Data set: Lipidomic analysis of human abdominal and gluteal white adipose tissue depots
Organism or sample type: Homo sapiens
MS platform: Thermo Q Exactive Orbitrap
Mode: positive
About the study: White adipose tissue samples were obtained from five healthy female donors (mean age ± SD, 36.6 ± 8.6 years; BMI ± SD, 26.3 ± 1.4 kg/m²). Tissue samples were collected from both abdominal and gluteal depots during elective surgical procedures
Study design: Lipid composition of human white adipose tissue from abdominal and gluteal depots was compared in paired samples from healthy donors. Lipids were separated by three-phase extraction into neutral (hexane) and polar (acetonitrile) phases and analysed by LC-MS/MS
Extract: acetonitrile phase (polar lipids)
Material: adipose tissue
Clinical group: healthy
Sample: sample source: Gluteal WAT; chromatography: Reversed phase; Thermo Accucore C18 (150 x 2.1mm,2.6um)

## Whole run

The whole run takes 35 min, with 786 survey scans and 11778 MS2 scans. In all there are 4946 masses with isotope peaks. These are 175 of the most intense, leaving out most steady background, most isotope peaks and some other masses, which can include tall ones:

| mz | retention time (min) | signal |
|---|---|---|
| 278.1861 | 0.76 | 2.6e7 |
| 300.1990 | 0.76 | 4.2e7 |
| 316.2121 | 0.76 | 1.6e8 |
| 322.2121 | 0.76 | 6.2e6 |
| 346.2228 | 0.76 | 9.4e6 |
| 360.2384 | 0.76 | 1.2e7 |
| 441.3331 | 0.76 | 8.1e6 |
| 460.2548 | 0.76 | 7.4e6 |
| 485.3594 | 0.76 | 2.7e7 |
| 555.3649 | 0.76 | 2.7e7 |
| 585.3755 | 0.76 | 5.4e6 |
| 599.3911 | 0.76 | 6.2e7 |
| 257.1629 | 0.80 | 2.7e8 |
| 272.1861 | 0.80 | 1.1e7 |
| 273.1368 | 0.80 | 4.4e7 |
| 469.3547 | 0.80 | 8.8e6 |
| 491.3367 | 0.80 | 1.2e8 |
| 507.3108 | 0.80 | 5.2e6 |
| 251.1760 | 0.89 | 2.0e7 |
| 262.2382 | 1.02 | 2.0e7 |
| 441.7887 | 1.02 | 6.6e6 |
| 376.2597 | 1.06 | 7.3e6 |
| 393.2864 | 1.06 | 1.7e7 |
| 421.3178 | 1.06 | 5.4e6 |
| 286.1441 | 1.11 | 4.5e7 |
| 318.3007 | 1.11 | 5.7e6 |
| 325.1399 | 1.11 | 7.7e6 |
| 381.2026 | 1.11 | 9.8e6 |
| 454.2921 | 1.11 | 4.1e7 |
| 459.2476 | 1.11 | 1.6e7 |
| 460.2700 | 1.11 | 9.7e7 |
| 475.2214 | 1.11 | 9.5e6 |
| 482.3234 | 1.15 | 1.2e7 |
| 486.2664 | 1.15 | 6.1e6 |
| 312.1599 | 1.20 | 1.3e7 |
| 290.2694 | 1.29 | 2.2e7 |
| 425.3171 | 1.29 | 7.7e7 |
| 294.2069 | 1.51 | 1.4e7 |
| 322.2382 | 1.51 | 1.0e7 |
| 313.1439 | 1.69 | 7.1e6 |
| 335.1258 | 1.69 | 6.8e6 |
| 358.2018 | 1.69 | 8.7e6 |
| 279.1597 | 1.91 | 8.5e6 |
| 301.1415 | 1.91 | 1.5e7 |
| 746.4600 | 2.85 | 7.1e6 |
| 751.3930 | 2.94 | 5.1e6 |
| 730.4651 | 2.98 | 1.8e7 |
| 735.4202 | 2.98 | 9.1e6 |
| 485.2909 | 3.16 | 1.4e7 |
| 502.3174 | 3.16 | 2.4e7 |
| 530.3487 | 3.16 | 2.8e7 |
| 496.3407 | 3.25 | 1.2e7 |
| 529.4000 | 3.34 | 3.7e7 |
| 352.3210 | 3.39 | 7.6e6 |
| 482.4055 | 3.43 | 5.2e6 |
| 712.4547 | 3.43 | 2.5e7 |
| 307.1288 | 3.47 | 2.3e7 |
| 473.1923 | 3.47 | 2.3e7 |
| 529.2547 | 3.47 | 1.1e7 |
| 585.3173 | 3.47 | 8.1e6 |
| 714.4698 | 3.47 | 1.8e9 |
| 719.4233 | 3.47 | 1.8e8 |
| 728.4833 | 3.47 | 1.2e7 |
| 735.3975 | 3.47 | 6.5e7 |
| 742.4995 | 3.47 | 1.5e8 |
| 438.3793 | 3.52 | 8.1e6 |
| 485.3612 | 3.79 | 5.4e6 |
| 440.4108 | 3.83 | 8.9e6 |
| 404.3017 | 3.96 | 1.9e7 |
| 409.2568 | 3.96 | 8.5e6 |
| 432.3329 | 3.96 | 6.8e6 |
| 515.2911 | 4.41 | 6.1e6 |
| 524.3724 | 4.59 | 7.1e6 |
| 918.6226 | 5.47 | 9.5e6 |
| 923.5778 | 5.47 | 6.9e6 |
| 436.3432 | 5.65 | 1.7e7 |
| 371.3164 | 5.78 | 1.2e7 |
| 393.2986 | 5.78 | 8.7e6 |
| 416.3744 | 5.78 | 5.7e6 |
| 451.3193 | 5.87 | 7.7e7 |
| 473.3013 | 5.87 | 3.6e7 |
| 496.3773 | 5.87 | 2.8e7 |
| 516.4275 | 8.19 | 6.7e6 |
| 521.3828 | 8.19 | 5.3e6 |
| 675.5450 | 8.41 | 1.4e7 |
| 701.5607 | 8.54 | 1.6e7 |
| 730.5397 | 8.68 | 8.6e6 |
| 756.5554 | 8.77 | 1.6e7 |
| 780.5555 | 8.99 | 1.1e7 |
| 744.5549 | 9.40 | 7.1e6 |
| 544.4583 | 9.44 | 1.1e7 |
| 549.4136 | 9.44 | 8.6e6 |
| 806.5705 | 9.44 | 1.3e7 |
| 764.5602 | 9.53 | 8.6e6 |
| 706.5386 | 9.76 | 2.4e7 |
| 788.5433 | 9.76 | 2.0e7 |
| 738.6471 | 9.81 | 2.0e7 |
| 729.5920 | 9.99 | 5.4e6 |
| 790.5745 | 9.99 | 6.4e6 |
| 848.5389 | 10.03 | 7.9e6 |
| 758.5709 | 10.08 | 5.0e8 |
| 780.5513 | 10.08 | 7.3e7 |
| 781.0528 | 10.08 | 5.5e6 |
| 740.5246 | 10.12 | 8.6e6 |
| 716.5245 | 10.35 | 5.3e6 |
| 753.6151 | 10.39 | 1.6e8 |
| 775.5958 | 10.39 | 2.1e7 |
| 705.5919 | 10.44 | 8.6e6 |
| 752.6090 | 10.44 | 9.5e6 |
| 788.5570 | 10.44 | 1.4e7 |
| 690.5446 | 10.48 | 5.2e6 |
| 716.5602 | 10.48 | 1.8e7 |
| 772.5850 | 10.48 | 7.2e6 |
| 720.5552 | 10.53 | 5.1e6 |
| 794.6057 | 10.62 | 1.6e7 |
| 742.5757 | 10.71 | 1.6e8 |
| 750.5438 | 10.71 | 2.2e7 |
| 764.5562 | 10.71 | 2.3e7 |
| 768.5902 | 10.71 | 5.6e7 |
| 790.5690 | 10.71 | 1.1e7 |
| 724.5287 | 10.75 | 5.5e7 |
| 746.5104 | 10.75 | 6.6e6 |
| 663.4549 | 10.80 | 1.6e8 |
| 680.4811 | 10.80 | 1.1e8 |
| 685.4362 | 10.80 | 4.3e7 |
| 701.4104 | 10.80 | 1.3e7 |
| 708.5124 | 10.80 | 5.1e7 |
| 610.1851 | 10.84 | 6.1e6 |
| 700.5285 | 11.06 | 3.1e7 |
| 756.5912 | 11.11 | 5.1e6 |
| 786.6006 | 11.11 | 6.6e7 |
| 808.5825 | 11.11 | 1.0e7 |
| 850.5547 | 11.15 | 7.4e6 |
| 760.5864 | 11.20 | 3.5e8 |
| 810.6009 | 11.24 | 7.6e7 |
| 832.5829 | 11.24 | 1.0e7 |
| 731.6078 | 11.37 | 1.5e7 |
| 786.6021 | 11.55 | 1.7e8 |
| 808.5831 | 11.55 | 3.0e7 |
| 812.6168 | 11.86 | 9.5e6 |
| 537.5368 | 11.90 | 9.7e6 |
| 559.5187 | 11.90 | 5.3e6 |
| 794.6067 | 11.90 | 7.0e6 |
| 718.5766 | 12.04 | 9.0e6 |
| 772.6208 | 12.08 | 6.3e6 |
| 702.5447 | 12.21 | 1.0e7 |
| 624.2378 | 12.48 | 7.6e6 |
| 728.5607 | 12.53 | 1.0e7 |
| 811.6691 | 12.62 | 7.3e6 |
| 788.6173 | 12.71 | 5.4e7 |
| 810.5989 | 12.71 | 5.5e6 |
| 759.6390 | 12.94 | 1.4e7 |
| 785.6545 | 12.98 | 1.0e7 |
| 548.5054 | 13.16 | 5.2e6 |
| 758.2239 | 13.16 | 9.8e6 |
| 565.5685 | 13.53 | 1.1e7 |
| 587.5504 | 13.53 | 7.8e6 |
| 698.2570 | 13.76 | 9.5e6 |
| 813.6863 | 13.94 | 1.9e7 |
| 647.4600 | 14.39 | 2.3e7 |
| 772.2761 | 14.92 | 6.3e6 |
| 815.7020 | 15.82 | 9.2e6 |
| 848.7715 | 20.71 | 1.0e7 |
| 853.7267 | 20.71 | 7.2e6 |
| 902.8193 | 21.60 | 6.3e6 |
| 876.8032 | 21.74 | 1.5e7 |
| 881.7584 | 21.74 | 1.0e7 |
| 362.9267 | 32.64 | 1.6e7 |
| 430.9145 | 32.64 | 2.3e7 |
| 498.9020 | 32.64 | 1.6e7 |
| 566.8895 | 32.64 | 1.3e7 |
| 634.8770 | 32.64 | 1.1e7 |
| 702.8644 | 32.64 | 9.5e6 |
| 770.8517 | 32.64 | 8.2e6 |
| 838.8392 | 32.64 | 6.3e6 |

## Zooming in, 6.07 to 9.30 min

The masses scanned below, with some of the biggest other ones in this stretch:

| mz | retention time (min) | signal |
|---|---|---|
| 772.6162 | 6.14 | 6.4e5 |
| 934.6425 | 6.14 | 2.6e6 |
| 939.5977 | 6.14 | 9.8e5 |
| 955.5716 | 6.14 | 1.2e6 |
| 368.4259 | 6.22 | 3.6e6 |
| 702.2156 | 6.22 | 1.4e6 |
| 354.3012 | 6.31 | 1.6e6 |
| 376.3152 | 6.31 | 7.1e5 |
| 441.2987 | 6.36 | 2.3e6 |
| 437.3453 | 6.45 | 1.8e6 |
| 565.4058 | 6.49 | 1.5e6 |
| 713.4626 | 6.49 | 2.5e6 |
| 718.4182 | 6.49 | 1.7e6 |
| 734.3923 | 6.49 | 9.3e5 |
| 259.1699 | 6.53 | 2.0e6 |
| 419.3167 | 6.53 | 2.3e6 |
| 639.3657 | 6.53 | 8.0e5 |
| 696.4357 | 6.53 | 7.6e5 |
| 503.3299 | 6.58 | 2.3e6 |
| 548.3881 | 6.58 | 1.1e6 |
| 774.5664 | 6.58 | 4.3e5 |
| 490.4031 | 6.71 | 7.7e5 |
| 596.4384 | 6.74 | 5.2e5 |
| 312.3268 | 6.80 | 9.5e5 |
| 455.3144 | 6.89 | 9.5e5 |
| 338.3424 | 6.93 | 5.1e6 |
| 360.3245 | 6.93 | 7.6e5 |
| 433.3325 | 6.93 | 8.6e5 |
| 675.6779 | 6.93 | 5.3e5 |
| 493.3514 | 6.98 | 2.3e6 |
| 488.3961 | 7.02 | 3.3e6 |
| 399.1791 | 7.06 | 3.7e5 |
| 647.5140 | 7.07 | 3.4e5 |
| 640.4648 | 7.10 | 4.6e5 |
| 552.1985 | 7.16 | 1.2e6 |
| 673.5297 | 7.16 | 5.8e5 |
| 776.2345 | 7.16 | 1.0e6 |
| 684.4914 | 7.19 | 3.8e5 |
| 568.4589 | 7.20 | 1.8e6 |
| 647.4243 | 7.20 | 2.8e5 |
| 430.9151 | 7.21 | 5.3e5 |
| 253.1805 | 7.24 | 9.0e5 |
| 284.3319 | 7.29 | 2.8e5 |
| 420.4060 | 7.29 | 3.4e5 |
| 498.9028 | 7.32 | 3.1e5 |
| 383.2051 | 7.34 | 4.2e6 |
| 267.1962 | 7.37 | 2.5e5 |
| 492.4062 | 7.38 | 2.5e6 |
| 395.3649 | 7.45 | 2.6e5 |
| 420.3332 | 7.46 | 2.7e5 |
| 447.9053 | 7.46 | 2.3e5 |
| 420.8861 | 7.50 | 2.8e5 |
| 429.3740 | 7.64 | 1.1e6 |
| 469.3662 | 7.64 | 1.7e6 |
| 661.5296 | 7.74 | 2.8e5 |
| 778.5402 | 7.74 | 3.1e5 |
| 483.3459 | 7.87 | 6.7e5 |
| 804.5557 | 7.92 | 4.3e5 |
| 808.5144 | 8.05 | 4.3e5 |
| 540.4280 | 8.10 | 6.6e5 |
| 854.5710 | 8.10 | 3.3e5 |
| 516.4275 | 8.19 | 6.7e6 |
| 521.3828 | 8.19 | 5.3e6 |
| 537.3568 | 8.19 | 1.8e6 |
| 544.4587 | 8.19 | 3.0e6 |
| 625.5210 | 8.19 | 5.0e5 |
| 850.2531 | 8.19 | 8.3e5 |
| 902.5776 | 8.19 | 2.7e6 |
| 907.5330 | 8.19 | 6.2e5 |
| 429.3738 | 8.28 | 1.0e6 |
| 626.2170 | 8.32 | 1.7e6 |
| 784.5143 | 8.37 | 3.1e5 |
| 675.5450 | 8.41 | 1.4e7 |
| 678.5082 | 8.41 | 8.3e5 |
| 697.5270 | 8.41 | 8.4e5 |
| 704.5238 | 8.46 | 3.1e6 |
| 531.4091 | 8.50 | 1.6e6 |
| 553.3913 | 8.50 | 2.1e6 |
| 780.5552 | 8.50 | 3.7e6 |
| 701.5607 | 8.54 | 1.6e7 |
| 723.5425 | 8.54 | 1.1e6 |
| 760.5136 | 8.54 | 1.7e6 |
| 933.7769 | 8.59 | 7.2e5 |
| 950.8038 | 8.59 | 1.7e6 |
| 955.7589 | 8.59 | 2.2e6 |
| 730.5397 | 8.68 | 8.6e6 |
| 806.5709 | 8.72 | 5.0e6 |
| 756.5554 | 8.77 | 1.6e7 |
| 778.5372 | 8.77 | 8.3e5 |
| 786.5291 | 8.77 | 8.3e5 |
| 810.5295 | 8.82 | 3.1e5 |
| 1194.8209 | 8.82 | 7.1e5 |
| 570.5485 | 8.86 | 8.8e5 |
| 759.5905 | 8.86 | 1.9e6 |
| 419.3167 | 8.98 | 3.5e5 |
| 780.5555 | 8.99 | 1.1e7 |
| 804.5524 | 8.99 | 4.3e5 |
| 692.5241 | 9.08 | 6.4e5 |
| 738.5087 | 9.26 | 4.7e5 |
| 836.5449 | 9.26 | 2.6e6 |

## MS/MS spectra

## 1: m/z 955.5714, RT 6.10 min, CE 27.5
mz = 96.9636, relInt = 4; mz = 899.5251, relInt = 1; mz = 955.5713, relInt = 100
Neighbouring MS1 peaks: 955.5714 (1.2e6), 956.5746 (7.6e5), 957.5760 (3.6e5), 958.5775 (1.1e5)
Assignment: Ion formula probably C56H84KO10+. Another ion of the same compound would help confirm this.

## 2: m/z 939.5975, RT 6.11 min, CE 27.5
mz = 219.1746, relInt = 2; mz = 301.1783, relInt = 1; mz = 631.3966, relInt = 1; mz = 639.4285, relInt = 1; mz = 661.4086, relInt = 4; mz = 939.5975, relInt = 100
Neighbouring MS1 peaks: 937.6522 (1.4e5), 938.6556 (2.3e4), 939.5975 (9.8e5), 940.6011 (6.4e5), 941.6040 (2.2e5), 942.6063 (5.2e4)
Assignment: Appears at about the same time as scan 1, and the two masses fit one molecule, C56H84O10, as [M+K]+ there and [M+Na]+ here. Tentatively CC(C)(C)c1cc(CCC(=O)OCC(CO)(COC(=O)CCc2cc(C(C)(C)C)c(O)c(C(C)(C)C)c2)COC(=O)CCc2cc(C(C)(C)C)c(O)c(C(C)(C)C)c2)cc(C(C)(C)C)c1O (C56H84O10, [M+Na]+). Estimated probability 0.62. Likely class: Benzene and substituted derivatives.
Peak assignments: 219.1746: C15H23O+ | 301.1783: C17H26NaO3+ | 639.4285: C39H59O7+ | 661.4086: C39H58NaO7+ | 939.5975: C56H84NaO10+ precursor
Ranked candidates for C56H84O10 [M+Na]+: 0.62 CC(C)(C)c1cc(CCC(=O)OCC(CO)(COC(=O)CCc2cc(C(C)(C)C)c(O)c(C(C)(C)C)c2)COC(=O)CCc2cc(C(C)(C)C)c(O)c(C(C)(C)C)c2)cc(C(C)(C)C)c1O | 0.38 not listed

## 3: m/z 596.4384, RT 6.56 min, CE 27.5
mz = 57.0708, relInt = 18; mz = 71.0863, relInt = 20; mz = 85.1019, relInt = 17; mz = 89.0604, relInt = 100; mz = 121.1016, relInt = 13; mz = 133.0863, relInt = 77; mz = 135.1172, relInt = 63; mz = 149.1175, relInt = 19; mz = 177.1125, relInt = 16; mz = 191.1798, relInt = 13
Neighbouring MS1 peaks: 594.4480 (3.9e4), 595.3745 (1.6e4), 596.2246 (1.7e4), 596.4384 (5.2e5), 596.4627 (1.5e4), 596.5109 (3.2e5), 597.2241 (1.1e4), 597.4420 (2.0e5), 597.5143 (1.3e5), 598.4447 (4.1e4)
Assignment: Ion formula probably C30H62NO10+. Estimated probability 0.52.
Peak assignments: 57.0708: C4H9+ | 71.0863: C5H11+ | 85.1019: C6H13+ | 89.0604: C4H9O2+ | 121.1016: C9H13+ | 133.0863: C6H13O3+ | 135.1172: C10H15+ | 149.1175: C7H17O3+ | 177.1125: C8H17O4+ | 191.1798: C14H23+

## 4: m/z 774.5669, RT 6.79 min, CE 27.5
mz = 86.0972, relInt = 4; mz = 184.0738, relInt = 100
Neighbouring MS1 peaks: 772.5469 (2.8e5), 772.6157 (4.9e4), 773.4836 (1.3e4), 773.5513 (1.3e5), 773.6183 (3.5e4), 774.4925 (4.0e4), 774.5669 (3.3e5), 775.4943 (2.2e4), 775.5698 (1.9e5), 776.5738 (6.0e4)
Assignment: Composition C42H81NO9P+; not identified further. Estimated probability 0.95.
Peak assignments: 86.0972: C5H12N+ | 184.0738: C5H15NO4P+

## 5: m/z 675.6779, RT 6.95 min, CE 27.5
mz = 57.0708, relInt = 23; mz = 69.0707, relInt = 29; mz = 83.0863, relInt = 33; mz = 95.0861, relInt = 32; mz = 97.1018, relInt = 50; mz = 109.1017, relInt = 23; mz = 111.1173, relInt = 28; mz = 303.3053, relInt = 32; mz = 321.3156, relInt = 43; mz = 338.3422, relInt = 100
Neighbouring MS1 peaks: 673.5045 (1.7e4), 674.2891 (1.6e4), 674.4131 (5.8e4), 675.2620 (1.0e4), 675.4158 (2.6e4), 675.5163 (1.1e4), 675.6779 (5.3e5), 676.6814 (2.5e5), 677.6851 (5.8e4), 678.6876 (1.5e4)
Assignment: Composition C44H87N2O2+; not identified further. Estimated probability 0.99. Likely class: Fatty Acyls.
Peak assignments: 57.0708: C4H9+ | 69.0707: C5H9+ | 83.0863: C6H11+ | 95.0861: C7H11+ | 97.1018: C7H13+ | 109.1017: C8H13+ | 111.1173: C8H15+ | 303.3053: C22H39+ | 321.3156: C22H41O+ | 338.3422: C22H44NO+

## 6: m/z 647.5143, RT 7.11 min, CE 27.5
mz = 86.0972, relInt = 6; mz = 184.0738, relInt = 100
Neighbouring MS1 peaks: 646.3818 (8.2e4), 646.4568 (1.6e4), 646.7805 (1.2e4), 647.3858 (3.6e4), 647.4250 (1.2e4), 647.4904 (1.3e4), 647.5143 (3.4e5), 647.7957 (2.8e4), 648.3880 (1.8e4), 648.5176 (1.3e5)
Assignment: Lipid: SM 30:1;O2 (C35H71N2O6P, [M+H]+).
Peak assignments: 86.0972: C5H12N+ | 184.0738: C5H15NO4P+

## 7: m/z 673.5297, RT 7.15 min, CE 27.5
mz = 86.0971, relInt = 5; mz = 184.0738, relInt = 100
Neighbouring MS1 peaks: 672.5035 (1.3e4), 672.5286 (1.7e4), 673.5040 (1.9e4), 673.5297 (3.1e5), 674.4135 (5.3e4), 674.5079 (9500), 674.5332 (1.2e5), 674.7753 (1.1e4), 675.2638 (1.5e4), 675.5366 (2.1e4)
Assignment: Likely formula C37H73N2O6P ([M+H]+, ion C37H74N2O6P+). Estimated probability 1.00.
Peak assignments: 86.0971: C5H12N+ | 184.0738: C5H15NO4P+

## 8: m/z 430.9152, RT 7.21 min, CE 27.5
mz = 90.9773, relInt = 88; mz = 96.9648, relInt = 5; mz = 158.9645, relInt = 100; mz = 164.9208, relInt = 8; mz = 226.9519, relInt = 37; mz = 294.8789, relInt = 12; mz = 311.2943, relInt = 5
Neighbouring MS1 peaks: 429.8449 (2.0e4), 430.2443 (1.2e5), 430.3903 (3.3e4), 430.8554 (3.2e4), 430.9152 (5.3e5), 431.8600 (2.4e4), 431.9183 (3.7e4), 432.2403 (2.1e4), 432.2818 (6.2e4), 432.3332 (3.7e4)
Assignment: Likely salt cluster ion. Estimated probability 0.84.

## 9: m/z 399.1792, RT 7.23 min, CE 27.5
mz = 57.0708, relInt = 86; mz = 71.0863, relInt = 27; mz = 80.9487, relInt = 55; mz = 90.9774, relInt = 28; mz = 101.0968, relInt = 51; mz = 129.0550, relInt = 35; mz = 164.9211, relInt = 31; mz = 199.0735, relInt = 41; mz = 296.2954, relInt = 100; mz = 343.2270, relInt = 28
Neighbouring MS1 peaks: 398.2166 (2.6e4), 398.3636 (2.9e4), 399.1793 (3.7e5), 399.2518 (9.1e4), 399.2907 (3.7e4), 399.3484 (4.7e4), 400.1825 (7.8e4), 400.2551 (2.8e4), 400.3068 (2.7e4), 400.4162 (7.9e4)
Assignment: Composition C18H32KO7+; not identified further. Another ion of the same compound would help confirm this. Estimated probability 0.97.
Peak assignments: 57.0708: C4H9+ | 71.0863: C5H11+ | 101.0968: C6H13O+ | 129.0550: C6H9O3+ | 199.0735: C8H16KO3+

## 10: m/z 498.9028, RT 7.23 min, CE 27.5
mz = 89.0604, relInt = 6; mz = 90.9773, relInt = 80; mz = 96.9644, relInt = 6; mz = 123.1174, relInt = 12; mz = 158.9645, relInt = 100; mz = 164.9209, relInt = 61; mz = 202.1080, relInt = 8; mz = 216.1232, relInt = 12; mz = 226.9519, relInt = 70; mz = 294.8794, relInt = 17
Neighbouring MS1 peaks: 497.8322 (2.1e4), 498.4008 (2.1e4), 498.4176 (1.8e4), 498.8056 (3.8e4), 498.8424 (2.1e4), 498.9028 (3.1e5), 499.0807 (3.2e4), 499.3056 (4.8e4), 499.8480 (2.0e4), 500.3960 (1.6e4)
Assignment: Likely salt cluster ion. Estimated probability 0.80.

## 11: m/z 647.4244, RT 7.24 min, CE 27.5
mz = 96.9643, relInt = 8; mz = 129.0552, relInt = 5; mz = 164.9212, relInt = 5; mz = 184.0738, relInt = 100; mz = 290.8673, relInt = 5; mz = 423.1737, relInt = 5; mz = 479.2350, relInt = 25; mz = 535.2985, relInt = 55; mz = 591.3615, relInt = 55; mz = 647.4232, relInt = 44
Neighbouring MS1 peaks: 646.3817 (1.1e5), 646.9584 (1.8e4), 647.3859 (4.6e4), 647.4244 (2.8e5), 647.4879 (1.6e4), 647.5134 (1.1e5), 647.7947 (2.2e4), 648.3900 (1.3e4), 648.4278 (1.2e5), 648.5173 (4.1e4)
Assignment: Mass differences fit C4H8 to 591.3615. By mass alone: 129.0552 C6H9O3+.

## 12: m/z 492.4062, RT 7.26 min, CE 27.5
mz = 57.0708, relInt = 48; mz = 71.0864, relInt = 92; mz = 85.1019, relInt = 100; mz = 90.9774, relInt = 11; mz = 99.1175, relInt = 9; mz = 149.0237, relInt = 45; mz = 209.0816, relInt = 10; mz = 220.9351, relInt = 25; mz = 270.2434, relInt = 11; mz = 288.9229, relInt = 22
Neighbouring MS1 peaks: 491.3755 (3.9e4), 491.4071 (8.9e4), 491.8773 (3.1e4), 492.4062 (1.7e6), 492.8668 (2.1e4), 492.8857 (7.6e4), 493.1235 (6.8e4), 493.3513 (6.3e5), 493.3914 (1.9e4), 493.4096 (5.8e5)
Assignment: Likely formula C30H50O4 ([M+NH4]+, ion C30H54NO4+). Estimated probability 0.71.
Peak assignments: 57.0708: C4H9+ | 71.0864: C5H11+ | 85.1019: C6H13+ | 99.1175: C7H15+ | 149.0237: C8H5O3+ | 209.0816: C11H13O4+ | 270.2434: C16H32NO2+

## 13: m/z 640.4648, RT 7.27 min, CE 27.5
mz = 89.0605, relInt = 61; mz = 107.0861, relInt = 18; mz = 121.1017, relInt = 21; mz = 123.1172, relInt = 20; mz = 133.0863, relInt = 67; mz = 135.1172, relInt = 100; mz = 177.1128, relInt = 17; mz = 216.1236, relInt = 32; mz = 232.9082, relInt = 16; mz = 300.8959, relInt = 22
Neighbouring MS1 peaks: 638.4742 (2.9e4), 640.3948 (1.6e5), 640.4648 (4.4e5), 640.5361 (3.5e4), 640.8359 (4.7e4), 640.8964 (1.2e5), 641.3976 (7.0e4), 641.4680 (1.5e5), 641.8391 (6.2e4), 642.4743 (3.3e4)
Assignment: Ion formula probably C32H66NO11+. This spectrum alone may not be enough to confirm it. Estimated probability 0.79.
Peak assignments: 89.0605: C4H9O2+ | 107.0861: C8H11+ | 121.1017: C9H13+ | 123.1172: C9H15+ | 133.0863: C6H13O3+ | 135.1172: C10H15+ | 177.1128: C8H17O4+ | 216.1236: C10H18NO4+

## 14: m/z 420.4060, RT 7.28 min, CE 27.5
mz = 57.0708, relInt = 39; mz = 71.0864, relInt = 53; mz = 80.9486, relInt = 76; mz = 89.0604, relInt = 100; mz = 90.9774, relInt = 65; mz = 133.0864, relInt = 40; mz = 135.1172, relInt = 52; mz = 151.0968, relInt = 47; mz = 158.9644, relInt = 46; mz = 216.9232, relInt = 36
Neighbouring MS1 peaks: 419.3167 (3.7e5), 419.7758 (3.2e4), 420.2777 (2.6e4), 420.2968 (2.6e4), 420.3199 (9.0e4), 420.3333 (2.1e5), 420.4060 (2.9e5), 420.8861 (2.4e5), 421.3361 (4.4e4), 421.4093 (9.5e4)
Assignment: Tentatively 2-[2-(2-octadecoxyethoxy)ethoxy]ethanol, CCCCCCCCCCCCCCCCCCOCCOCCOCCO or a related isomer (C24H50O4, [M+NH4]+). Estimated probability 0.54. The spectrum may be mixed.
Peak assignments: 57.0708: C4H9+ | 71.0864: C5H11+ | 135.1172: C10H15+ | 151.0968: C6H15O4+

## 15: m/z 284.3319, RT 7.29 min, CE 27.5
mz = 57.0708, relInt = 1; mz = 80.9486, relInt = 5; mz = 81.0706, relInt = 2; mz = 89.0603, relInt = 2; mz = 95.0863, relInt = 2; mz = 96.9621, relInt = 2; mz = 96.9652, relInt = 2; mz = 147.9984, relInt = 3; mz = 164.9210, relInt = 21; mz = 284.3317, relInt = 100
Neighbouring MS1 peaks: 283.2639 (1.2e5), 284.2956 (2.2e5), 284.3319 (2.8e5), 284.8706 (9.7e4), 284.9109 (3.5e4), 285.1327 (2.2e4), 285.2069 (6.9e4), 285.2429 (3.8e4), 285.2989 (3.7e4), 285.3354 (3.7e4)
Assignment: Ion formula probably C19H42N+. This spectrum alone may not be enough to confirm it. The spectrum may be mixed.

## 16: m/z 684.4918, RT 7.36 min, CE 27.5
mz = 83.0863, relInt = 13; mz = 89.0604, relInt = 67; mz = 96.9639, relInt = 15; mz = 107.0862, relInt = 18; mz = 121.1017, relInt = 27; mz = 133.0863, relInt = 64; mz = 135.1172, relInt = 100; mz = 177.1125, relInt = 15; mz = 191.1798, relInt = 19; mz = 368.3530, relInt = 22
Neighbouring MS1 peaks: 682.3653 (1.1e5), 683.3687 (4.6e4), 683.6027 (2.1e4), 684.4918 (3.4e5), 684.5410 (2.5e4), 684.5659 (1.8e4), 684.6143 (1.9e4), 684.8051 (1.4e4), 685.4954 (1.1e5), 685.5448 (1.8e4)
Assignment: Ion formula probably C34H70NO12+. Estimated probability 0.70.
Peak assignments: 83.0863: C6H11+ | 89.0604: C4H9O2+ | 107.0862: C8H11+ | 121.1017: C9H13+ | 133.0863: C6H13O3+ | 135.1172: C10H15+ | 177.1125: C8H17O4+ | 191.1798: C14H23+ | 368.3530: C23H46NO2+

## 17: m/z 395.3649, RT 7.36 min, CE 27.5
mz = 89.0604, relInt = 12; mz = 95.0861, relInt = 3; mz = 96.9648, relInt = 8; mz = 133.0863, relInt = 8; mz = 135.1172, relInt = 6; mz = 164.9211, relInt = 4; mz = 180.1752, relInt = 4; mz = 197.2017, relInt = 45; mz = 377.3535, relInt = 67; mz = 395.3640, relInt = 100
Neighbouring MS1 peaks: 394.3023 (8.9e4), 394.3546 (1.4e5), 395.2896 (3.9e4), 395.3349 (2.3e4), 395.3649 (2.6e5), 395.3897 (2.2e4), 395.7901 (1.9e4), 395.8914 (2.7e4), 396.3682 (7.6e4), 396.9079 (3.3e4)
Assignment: Ion formula probably C24H47N2O2+. Estimated probability 0.78.
Peak assignments: 95.0861: C7H11+ | 135.1172: C10H15+ | 180.1752: C12H22N+ | 197.2017: C12H25N2+ | 377.3535: C24H45N2O+ loss of H2O | 395.3640: C24H47N2O2+ precursor
Ranked candidates for C24H46N2O2 [M+H]+: 0.35 1,14-diazacyclohexacosane-2,15-dione, O=C1CCCCCCCCCCCNC(=O)CCCCCCCCCCCN1 | 0.65 not listed

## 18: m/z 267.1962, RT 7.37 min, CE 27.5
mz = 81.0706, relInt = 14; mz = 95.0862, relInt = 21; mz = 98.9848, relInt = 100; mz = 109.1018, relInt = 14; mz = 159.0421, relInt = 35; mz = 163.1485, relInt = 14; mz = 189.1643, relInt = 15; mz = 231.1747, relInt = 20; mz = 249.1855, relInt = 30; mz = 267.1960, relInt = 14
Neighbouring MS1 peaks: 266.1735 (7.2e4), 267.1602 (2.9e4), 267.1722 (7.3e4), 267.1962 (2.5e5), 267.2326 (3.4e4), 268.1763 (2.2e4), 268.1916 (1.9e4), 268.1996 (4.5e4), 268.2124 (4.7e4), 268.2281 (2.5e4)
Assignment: Composition C16H27O3+; not identified further. Estimated probability 0.96.
Peak assignments: 81.0706: C6H9+ | 95.0862: C7H11+ | 109.1018: C8H13+ | 163.1485: C12H19+ | 189.1643: C14H21+ loss of C2H6O3 | 231.1747: C16H23O+ loss of 2 H2O | 249.1855: C16H25O2+ loss of H2O | 267.1960: C16H27O3+ precursor

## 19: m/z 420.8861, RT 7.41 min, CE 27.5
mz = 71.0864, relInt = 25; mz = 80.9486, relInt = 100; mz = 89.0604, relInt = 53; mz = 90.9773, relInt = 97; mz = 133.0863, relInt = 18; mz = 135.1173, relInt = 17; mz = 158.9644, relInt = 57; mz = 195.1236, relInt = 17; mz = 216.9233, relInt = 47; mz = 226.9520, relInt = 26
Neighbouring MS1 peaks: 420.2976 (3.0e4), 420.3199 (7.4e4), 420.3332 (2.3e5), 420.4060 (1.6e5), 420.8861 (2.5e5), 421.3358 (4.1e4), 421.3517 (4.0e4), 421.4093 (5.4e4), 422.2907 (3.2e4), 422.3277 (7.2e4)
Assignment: Reads as salt cluster ion (C5H5O10ClNa7+). Estimated probability 0.77. The spectrum may be mixed.

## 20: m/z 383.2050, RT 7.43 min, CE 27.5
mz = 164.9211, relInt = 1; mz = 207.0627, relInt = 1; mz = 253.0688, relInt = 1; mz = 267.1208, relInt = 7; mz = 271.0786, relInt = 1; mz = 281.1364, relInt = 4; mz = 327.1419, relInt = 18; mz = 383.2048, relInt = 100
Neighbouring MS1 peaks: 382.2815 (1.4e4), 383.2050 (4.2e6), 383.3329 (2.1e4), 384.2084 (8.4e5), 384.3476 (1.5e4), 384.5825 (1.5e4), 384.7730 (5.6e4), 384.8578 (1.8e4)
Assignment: [M+Na]+ of C18H32O7, probably Tributyl citrate, CCCCOC(=O)CC(O)(CC(=O)OCCCC)C(=O)OCCCC. Estimated probability 0.89. Likely class: Carboxylic acids and derivatives.
Peak assignments: 207.0627: C9H12NaO4+ | 253.0688: C10H14NaO6+ | 267.1208: C12H20NaO5+ | 271.0786: C10H16NaO7+ | 281.1364: C13H22NaO5+ | 327.1419: C14H24NaO7+ loss of C4H8 | 383.2048: C18H32NaO7+ precursor
Ranked candidates for C18H32O7 [M+Na]+: 0.89 Tributyl citrate, CCCCOC(=O)CC(O)(CC(=O)OCCCC)C(=O)OCCCC | 0.06 tris(2-methylpropyl) 2-hydroxypropane-1,2,3-tricarboxylate, CC(C)COC(=O)CC(O)(CC(=O)OCC(C)C)C(=O)OCC(C)C | 0.05 not listed

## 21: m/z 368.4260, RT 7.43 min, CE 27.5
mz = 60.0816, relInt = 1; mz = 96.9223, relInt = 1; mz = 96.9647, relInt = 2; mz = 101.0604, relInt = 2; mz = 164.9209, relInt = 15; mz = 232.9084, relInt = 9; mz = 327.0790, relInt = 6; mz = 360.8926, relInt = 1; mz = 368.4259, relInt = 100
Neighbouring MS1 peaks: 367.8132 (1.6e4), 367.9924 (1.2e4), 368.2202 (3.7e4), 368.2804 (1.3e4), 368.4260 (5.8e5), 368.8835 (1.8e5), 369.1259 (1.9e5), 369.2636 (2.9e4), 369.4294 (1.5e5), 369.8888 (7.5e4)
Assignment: Ion formula probably C25H54N+.

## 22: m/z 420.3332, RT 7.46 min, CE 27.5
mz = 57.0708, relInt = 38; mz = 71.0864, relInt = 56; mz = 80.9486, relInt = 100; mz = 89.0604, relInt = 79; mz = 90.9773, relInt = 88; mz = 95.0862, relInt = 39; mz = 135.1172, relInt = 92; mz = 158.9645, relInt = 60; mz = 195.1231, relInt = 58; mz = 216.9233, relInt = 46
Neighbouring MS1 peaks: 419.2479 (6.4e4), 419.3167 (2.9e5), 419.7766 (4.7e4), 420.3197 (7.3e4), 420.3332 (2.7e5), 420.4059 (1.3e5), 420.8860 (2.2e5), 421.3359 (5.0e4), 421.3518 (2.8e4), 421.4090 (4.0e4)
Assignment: Ion formula probably C22H46NO6+. Estimated probability 0.62.
Peak assignments: 57.0708: C4H9+ | 71.0864: C5H11+ | 95.0862: C7H11+ | 135.1172: C10H15+ | 195.1231: C8H19O5+

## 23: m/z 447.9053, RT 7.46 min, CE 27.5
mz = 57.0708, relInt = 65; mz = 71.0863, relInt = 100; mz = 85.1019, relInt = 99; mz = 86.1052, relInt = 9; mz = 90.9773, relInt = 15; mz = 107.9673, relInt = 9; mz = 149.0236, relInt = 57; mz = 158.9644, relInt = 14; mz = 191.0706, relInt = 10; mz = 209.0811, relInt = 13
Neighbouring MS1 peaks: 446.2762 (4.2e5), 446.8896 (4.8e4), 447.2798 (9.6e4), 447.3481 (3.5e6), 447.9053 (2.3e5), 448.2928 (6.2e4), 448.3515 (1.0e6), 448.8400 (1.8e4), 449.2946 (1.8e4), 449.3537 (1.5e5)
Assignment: By mass alone: 85.1019 C6H13+. The spectrum may be mixed.

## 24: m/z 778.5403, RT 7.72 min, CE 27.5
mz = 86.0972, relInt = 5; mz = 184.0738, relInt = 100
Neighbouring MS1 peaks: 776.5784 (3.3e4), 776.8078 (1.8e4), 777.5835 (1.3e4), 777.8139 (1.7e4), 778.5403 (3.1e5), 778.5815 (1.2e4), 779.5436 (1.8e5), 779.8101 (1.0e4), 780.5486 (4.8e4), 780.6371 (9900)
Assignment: Level 3: PC 36:6 | C44H76NO8P | [M+H]+.
Peak assignments: 86.0972: C5H12N+ | 184.0738: C5H15NO4P+

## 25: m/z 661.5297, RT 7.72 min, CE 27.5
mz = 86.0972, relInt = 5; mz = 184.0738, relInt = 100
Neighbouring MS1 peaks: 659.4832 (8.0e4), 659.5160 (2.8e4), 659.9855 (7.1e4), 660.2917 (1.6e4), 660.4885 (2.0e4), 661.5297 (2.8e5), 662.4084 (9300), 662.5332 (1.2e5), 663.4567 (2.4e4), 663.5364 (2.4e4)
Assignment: sphingomyelin; SM 31:1;O2; C36H73N2O6P; [M+H]+.
Peak assignments: 86.0972: C5H12N+ | 184.0738: C5H15NO4P+

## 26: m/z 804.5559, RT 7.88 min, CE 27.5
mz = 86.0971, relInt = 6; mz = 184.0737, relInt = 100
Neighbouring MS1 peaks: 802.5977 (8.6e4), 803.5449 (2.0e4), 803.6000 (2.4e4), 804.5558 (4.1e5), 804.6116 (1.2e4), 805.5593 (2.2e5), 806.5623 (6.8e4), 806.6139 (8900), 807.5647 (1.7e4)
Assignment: PC 38:7, C46H78NO8P, [M+H]+; phosphatidylcholine by its class-specific fragments. Sum composition; the individual chains are not resolved.
Peak assignments: 86.0971: C5H12N+ | 184.0737: C5H15NO4P+

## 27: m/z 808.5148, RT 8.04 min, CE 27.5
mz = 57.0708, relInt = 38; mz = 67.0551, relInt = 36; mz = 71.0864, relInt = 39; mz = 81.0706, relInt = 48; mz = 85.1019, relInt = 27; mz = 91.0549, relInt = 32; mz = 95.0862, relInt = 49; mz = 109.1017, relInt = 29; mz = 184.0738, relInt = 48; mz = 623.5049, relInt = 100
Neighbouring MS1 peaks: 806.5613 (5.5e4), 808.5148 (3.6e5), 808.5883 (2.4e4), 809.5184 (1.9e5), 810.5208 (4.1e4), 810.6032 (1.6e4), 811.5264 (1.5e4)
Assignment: Lipid: PS 38:6 (C44H74NO10P, [M+H]+). Sum composition; the individual chains are not resolved.
Peak assignments: 57.0708: C4H9+ | 67.0551: C5H7+ | 71.0864: C5H11+ | 81.0706: C6H9+ | 85.1019: C6H13+ | 91.0549: C7H7+ | 95.0862: C7H11+ | 109.1017: C8H13+

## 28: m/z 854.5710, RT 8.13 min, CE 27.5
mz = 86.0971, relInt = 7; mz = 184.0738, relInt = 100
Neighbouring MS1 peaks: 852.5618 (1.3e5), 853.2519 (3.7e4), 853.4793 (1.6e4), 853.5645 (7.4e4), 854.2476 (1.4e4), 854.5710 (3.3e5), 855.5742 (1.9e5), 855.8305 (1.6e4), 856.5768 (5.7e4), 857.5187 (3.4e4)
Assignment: Level 3: PC 42:10 | C50H80NO8P | [M+H]+.
Peak assignments: 86.0971: C5H12N+ | 184.0738: C5H15NO4P+

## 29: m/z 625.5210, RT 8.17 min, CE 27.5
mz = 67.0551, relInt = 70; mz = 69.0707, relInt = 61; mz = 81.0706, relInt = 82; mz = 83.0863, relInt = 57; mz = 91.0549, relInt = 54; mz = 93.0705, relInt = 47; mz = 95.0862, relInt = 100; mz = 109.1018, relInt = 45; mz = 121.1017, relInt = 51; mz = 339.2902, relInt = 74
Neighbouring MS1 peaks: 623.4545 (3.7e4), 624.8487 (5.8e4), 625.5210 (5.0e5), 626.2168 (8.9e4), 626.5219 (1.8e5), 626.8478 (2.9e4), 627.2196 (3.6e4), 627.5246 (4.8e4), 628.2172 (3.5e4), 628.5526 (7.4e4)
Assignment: Composition C41H69O4+; not identified further. Estimated probability 0.99.
Peak assignments: 67.0551: C5H7+ | 69.0707: C5H9+ | 81.0706: C6H9+ | 83.0863: C6H11+ | 91.0549: C7H7+ | 93.0705: C7H9+ | 95.0862: C7H11+ | 109.1018: C8H13+ | 121.1017: C9H13+ | 339.2902: C21H39O3+

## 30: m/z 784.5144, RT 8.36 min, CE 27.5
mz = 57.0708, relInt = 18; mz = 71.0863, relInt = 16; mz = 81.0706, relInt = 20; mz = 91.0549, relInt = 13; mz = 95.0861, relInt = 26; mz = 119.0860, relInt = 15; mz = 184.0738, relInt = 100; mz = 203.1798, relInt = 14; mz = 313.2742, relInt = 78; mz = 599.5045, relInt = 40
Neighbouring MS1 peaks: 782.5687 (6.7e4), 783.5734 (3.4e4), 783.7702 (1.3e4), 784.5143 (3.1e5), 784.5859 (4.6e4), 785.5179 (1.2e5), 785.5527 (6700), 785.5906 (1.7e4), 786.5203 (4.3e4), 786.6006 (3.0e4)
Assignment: [M+H]+ of PS 36:4, C42H74NO10P. Estimated probability 0.96.
Peak assignments: 57.0708: C4H9+ | 71.0863: C5H11+ | 81.0706: C6H9+ | 91.0549: C7H7+ | 95.0861: C7H11+ | 119.0860: C9H11+ | 184.0738: C5H15NO4P+ | 203.1798: C15H23+ | 313.2742: C19H37O3+ | 599.5045: C39H67O4+

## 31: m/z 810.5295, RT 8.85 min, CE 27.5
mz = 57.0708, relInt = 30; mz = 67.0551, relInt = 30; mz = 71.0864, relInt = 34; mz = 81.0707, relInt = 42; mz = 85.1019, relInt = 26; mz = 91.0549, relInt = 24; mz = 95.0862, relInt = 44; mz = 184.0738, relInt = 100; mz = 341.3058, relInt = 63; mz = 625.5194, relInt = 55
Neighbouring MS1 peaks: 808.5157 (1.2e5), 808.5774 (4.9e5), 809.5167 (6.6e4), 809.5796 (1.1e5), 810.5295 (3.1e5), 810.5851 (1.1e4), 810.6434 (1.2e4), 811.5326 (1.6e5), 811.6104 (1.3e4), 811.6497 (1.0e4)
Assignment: Likely formula C44H76NO10P ([M+H]+, ion C44H77NO10P+). Estimated probability 0.99.
Peak assignments: 57.0708: C4H9+ | 67.0551: C5H7+ | 71.0864: C5H11+ | 81.0707: C6H9+ | 85.1019: C6H13+ | 91.0549: C7H7+ | 95.0862: C7H11+ | 184.0738: C5H15NO4P+ | 341.3058: C21H41O3+

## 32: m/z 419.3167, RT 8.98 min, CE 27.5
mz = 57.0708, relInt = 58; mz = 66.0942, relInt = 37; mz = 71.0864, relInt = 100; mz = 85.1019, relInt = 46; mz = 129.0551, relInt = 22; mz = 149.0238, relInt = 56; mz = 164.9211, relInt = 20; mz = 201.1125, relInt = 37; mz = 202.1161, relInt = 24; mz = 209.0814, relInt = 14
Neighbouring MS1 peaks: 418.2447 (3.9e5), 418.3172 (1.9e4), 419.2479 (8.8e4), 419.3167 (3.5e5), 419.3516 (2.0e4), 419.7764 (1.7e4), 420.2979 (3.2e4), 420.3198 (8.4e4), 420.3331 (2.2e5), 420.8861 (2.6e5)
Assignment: By mass alone: 129.0551 C6H9O3+, 85.1019 C6H13+.

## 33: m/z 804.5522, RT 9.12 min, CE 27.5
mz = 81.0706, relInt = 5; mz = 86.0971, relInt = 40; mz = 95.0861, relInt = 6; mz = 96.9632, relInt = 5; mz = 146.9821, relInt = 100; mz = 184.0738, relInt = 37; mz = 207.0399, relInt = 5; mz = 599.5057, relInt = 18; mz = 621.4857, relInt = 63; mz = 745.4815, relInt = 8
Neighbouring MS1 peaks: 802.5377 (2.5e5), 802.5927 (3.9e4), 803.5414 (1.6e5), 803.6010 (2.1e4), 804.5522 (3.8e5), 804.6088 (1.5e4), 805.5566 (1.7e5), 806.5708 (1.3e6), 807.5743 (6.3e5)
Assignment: A weak lead: PC 36:4, C44H80NO8P, [M+Na]+. Estimated probability 0.58.
Peak assignments: 81.0706: C6H9+ | 86.0971: C5H12N+ | 95.0861: C7H11+ | 146.9821: C2H5NaO4P+ | 207.0399: C5H13NaO5P+ | 599.5057: C39H67O4+ | 745.4815: C41H71NaO8P+ loss of C3H9N

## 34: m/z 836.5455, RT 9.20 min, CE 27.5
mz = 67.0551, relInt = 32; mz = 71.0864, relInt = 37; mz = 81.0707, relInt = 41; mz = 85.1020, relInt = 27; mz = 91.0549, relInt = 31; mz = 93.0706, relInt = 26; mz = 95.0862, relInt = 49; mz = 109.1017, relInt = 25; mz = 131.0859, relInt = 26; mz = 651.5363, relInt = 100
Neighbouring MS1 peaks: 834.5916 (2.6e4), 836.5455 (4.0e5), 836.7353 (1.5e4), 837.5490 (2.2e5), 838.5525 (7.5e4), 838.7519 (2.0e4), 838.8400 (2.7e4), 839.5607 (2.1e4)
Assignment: Level 3: PS 40:6 | C46H78NO10P | [M+H]+.
Peak assignments: 67.0551: C5H7+ | 71.0864: C5H11+ | 81.0707: C6H9+ | 85.1020: C6H13+ | 91.0549: C7H7+ | 93.0706: C7H9+ | 95.0862: C7H11+ | 109.1017: C8H13+ | 131.0859: C10H11+

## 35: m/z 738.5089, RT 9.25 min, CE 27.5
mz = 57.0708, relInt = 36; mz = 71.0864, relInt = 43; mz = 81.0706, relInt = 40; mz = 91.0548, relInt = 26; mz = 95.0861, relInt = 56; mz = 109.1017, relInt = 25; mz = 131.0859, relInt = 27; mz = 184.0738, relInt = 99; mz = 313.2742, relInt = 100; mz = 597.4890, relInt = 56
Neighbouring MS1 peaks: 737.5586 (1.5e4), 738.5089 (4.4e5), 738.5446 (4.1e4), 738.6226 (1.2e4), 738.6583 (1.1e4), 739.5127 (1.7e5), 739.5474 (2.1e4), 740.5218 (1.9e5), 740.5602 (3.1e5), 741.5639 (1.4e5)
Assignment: Composition C41H73NO8P+; not identified further. Estimated probability 1.00.
Peak assignments: 57.0708: C4H9+ | 71.0864: C5H11+ | 81.0706: C6H9+ | 91.0548: C7H7+ | 95.0861: C7H11+ | 109.1017: C8H13+ | 131.0859: C10H11+ | 184.0738: C5H15NO4P+ | 313.2742: C19H37O3+ | 597.4890: C39H65O4+

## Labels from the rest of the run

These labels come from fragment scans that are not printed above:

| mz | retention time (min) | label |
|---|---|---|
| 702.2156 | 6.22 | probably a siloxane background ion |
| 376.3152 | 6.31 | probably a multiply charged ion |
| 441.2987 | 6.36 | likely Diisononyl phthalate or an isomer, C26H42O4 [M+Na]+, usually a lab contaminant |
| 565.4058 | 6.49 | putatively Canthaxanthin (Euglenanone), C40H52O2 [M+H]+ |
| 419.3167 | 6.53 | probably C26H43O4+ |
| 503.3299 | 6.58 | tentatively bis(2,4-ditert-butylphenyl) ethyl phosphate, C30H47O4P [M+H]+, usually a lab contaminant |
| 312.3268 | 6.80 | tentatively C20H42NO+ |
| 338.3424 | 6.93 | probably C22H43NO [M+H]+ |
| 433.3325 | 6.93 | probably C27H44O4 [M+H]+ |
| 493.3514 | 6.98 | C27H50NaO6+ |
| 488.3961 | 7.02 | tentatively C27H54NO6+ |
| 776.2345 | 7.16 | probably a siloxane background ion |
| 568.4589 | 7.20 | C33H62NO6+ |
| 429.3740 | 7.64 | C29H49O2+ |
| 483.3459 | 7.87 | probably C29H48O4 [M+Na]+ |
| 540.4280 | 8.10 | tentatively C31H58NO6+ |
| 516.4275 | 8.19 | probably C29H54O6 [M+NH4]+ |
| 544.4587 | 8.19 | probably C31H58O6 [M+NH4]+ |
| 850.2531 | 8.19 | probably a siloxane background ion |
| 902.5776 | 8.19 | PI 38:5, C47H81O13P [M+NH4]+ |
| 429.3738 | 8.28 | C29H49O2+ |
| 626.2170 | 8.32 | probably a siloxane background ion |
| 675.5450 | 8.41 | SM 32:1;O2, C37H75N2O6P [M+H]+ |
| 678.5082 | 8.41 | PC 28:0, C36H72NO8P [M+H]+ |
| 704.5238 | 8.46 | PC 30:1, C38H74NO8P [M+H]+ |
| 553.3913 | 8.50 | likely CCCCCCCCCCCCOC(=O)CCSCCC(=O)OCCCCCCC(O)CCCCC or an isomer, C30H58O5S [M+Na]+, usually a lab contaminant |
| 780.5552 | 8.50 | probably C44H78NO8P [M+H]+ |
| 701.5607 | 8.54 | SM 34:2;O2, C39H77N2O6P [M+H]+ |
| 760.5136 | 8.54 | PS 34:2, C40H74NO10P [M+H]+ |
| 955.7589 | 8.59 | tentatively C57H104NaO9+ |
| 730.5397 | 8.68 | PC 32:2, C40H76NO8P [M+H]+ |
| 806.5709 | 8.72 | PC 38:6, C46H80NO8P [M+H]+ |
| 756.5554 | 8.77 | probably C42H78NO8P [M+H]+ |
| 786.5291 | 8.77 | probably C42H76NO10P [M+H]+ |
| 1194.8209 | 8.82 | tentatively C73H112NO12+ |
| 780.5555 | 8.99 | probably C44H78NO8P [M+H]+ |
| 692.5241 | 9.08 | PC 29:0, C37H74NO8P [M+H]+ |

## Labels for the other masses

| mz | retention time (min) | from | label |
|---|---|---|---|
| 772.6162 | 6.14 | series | likely an ethoxylated polymer, one of a series 44.026 Da apart in neutral mass |
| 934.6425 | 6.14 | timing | probably [M+NH4]+ of the molecule that gives 939.5977 (C56H84O10), usually a lab contaminant |
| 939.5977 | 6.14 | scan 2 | tentatively CC(C)(C)c1cc(CCC(=O)OCC(CO)(COC(=O)CCc2cc(C(C)(C)C)c(O)c(C(C)(C)C)c2)COC(=O)CCc2cc(C(C)(C)C)c(O)c(C(C)(C)C)c2)cc(C(C)(C)C)c1O, C56H84O10 [M+Na]+, usually a lab contaminant |
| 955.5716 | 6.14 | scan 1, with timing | probably [M+K]+ of the molecule that gives 939.5977 (C56H84O10), usually a lab contaminant |
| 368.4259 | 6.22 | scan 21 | tentatively C25H54N+ |
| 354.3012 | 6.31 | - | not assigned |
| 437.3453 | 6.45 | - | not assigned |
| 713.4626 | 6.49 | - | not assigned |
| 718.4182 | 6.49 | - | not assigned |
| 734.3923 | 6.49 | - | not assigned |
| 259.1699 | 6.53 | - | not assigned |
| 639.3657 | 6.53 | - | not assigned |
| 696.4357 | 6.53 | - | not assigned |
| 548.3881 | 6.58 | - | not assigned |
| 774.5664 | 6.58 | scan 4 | C42H81NO9P+ |
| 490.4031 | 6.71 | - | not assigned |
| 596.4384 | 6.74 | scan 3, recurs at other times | tentatively C30H62NO10+ (perhaps background, or a peak's tail) |
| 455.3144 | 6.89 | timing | probably [M+Na]+ of the molecule that gives 433.3325 (C27H44O4) |
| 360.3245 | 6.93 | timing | probably [M+Na]+ of the molecule that gives 338.3424 (C22H43NO) |
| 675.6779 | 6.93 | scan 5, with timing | probably [2M+H]+ of the molecule that gives 338.3424 (C22H43NO) |
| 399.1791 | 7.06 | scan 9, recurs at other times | probably C18H32KO7+ (perhaps background, or a peak's tail) |
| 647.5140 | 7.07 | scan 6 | SM 30:1;O2, C35H71N2O6P [M+H]+ |
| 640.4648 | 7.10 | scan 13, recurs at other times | tentatively C32H66NO11+ (perhaps background, or a peak's tail) |
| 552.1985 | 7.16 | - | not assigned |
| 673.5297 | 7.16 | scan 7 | probably C37H73N2O6P [M+H]+ |
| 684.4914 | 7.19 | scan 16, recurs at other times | tentatively C34H70NO12+ (perhaps background, or a peak's tail) |
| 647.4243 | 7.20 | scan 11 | not assigned |
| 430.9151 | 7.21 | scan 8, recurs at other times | probably a salt cluster ion (perhaps background, or a peak's tail) |
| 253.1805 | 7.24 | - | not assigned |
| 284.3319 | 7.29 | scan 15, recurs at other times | tentatively C19H42N+ (the spectrum may be mixed) (perhaps background, or a peak's tail) |
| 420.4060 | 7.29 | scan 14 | tentatively 2-[2-(2-octadecoxyethoxy)ethoxy]ethanol or an isomer, C24H50O4 [M+NH4]+ (the spectrum may be mixed), usually a lab contaminant |
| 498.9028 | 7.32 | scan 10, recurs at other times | probably a salt cluster ion (perhaps background, or a peak's tail) |
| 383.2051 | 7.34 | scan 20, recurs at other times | likely Tributyl citrate, C18H32O7 [M+Na]+, usually a lab contaminant (perhaps background, or a peak's tail) |
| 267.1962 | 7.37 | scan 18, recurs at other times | C16H27O3+ (perhaps background, or a peak's tail) |
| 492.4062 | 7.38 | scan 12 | probably C30H50O4 [M+NH4]+ |
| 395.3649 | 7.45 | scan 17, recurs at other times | tentatively C24H47N2O2+ (perhaps background, or a peak's tail) |
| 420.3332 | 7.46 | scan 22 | tentatively C22H46NO6+ |
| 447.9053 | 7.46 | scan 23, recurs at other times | not assigned (perhaps background, or a peak's tail) |
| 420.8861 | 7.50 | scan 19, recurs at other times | probably a salt cluster ion (perhaps background, or a peak's tail) |
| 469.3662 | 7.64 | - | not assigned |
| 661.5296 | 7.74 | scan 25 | SM 31:1;O2, C36H73N2O6P [M+H]+ |
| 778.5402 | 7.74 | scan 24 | PC 36:6, C44H76NO8P [M+H]+ |
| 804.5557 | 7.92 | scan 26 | PC 38:7, C46H78NO8P [M+H]+ |
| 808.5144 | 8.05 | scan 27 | PS 38:6, C44H74NO10P [M+H]+ |
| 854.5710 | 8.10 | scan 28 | PC 42:10, C50H80NO8P [M+H]+ |
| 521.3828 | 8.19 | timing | probably [M+Na]+ of the molecule that gives 516.4275 (C29H54O6) |
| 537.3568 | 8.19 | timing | probably [M+K]+ of the molecule that gives 516.4275 (C29H54O6) |
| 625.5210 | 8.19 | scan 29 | C41H69O4+ |
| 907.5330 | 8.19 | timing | probably [M+Na]+ of the molecule that gives 902.5776 (PI 38:5) |
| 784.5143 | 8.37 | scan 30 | PS 36:4, C42H74NO10P [M+H]+ |
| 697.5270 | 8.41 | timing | probably [M+Na]+ of the molecule that gives 675.5450 (SM 32:1;O2) |
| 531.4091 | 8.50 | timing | probably [M+H]+ of the molecule that gives 553.3913 (likely CCCCCCCCCCCCOC(=O)CCSCCC(=O)OCCCCCCC(O)CCCCC or an isomer), usually a lab contaminant |
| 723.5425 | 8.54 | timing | probably [M+Na]+ of the molecule that gives 701.5607 (SM 34:2;O2) |
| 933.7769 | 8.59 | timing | probably [M+H]+ of the molecule that gives 955.7589 (tentatively C57H104O9) |
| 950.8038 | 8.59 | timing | probably [M+NH4]+ of the molecule that gives 955.7589 (tentatively C57H104O9) |
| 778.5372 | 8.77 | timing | probably [M+Na]+ of the molecule that gives 756.5554 (C42H78NO8P) |
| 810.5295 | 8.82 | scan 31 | probably C44H76NO10P [M+H]+ |
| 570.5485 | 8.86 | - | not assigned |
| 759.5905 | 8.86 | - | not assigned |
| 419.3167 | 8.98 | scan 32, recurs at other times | not assigned (perhaps background, or a peak's tail) |
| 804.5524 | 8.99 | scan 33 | tentatively PC 36:4, C44H80NO8P [M+Na]+ |
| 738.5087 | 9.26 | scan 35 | C41H73NO8P+ |
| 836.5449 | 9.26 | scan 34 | PS 40:6, C46H78NO10P [M+H]+ |

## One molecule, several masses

- At 6.14 min, 3 masses probably come from one molecule, tentatively CC(C)(C)c1cc(CCC(=O)OCC(CO)(COC(=O)CCc2cc(C(C)(C)C)c(O)c(C(C)(C)C)c2)COC(=O)CCc2cc(C(C)(C)C)c(O)c(C(C)(C)C)c2)cc(C(C)(C)C)c1O (C56H84O10), usually a lab contaminant: 939.5977 [M+Na]+, 934.6425 [M+NH4]+ and 955.5716 [M+K]+.
- At 6.93 min, 3 masses probably come from one molecule, C22H43NO: 338.3424 [M+H]+, 360.3245 [M+Na]+ and 675.6779 [2M+H]+.
- At 6.93 min, 2 masses probably come from one molecule, C27H44O4: 433.3325 [M+H]+ and 455.3144 [M+Na]+.
- At 8.19 min, 2 masses probably come from one molecule, PI 38:5 (C47H81O13P): 902.5776 [M+NH4]+ and 907.5330 [M+Na]+.
- At 8.19 min, 3 masses probably come from one molecule, C29H54O6: 516.4275 [M+NH4]+, 521.3828 [M+Na]+ and 537.3568 [M+K]+.
- At 8.41 min, 2 masses probably come from one molecule, SM 32:1;O2 (C37H75N2O6P): 675.5450 [M+H]+ and 697.5270 [M+Na]+.
- At 8.50 min, 2 masses probably come from one molecule, likely CCCCCCCCCCCCOC(=O)CCSCCC(=O)OCCCCCCC(O)CCCCC or an isomer (C30H58O5S), usually a lab contaminant: 553.3913 [M+Na]+ and 531.4091 [M+H]+.
- At 8.54 min, 2 masses probably come from one molecule, SM 34:2;O2 (C39H77N2O6P): 701.5607 [M+H]+ and 723.5425 [M+Na]+.
- At 8.59 min, 3 masses probably come from one molecule, C57H104O9: 955.7589 [M+Na]+, 933.7769 [M+H]+ and 950.8038 [M+NH4]+.
- At 8.77 min, 2 masses probably come from one molecule, C42H78NO8P: 756.5554 [M+H]+ and 778.5372 [M+Na]+.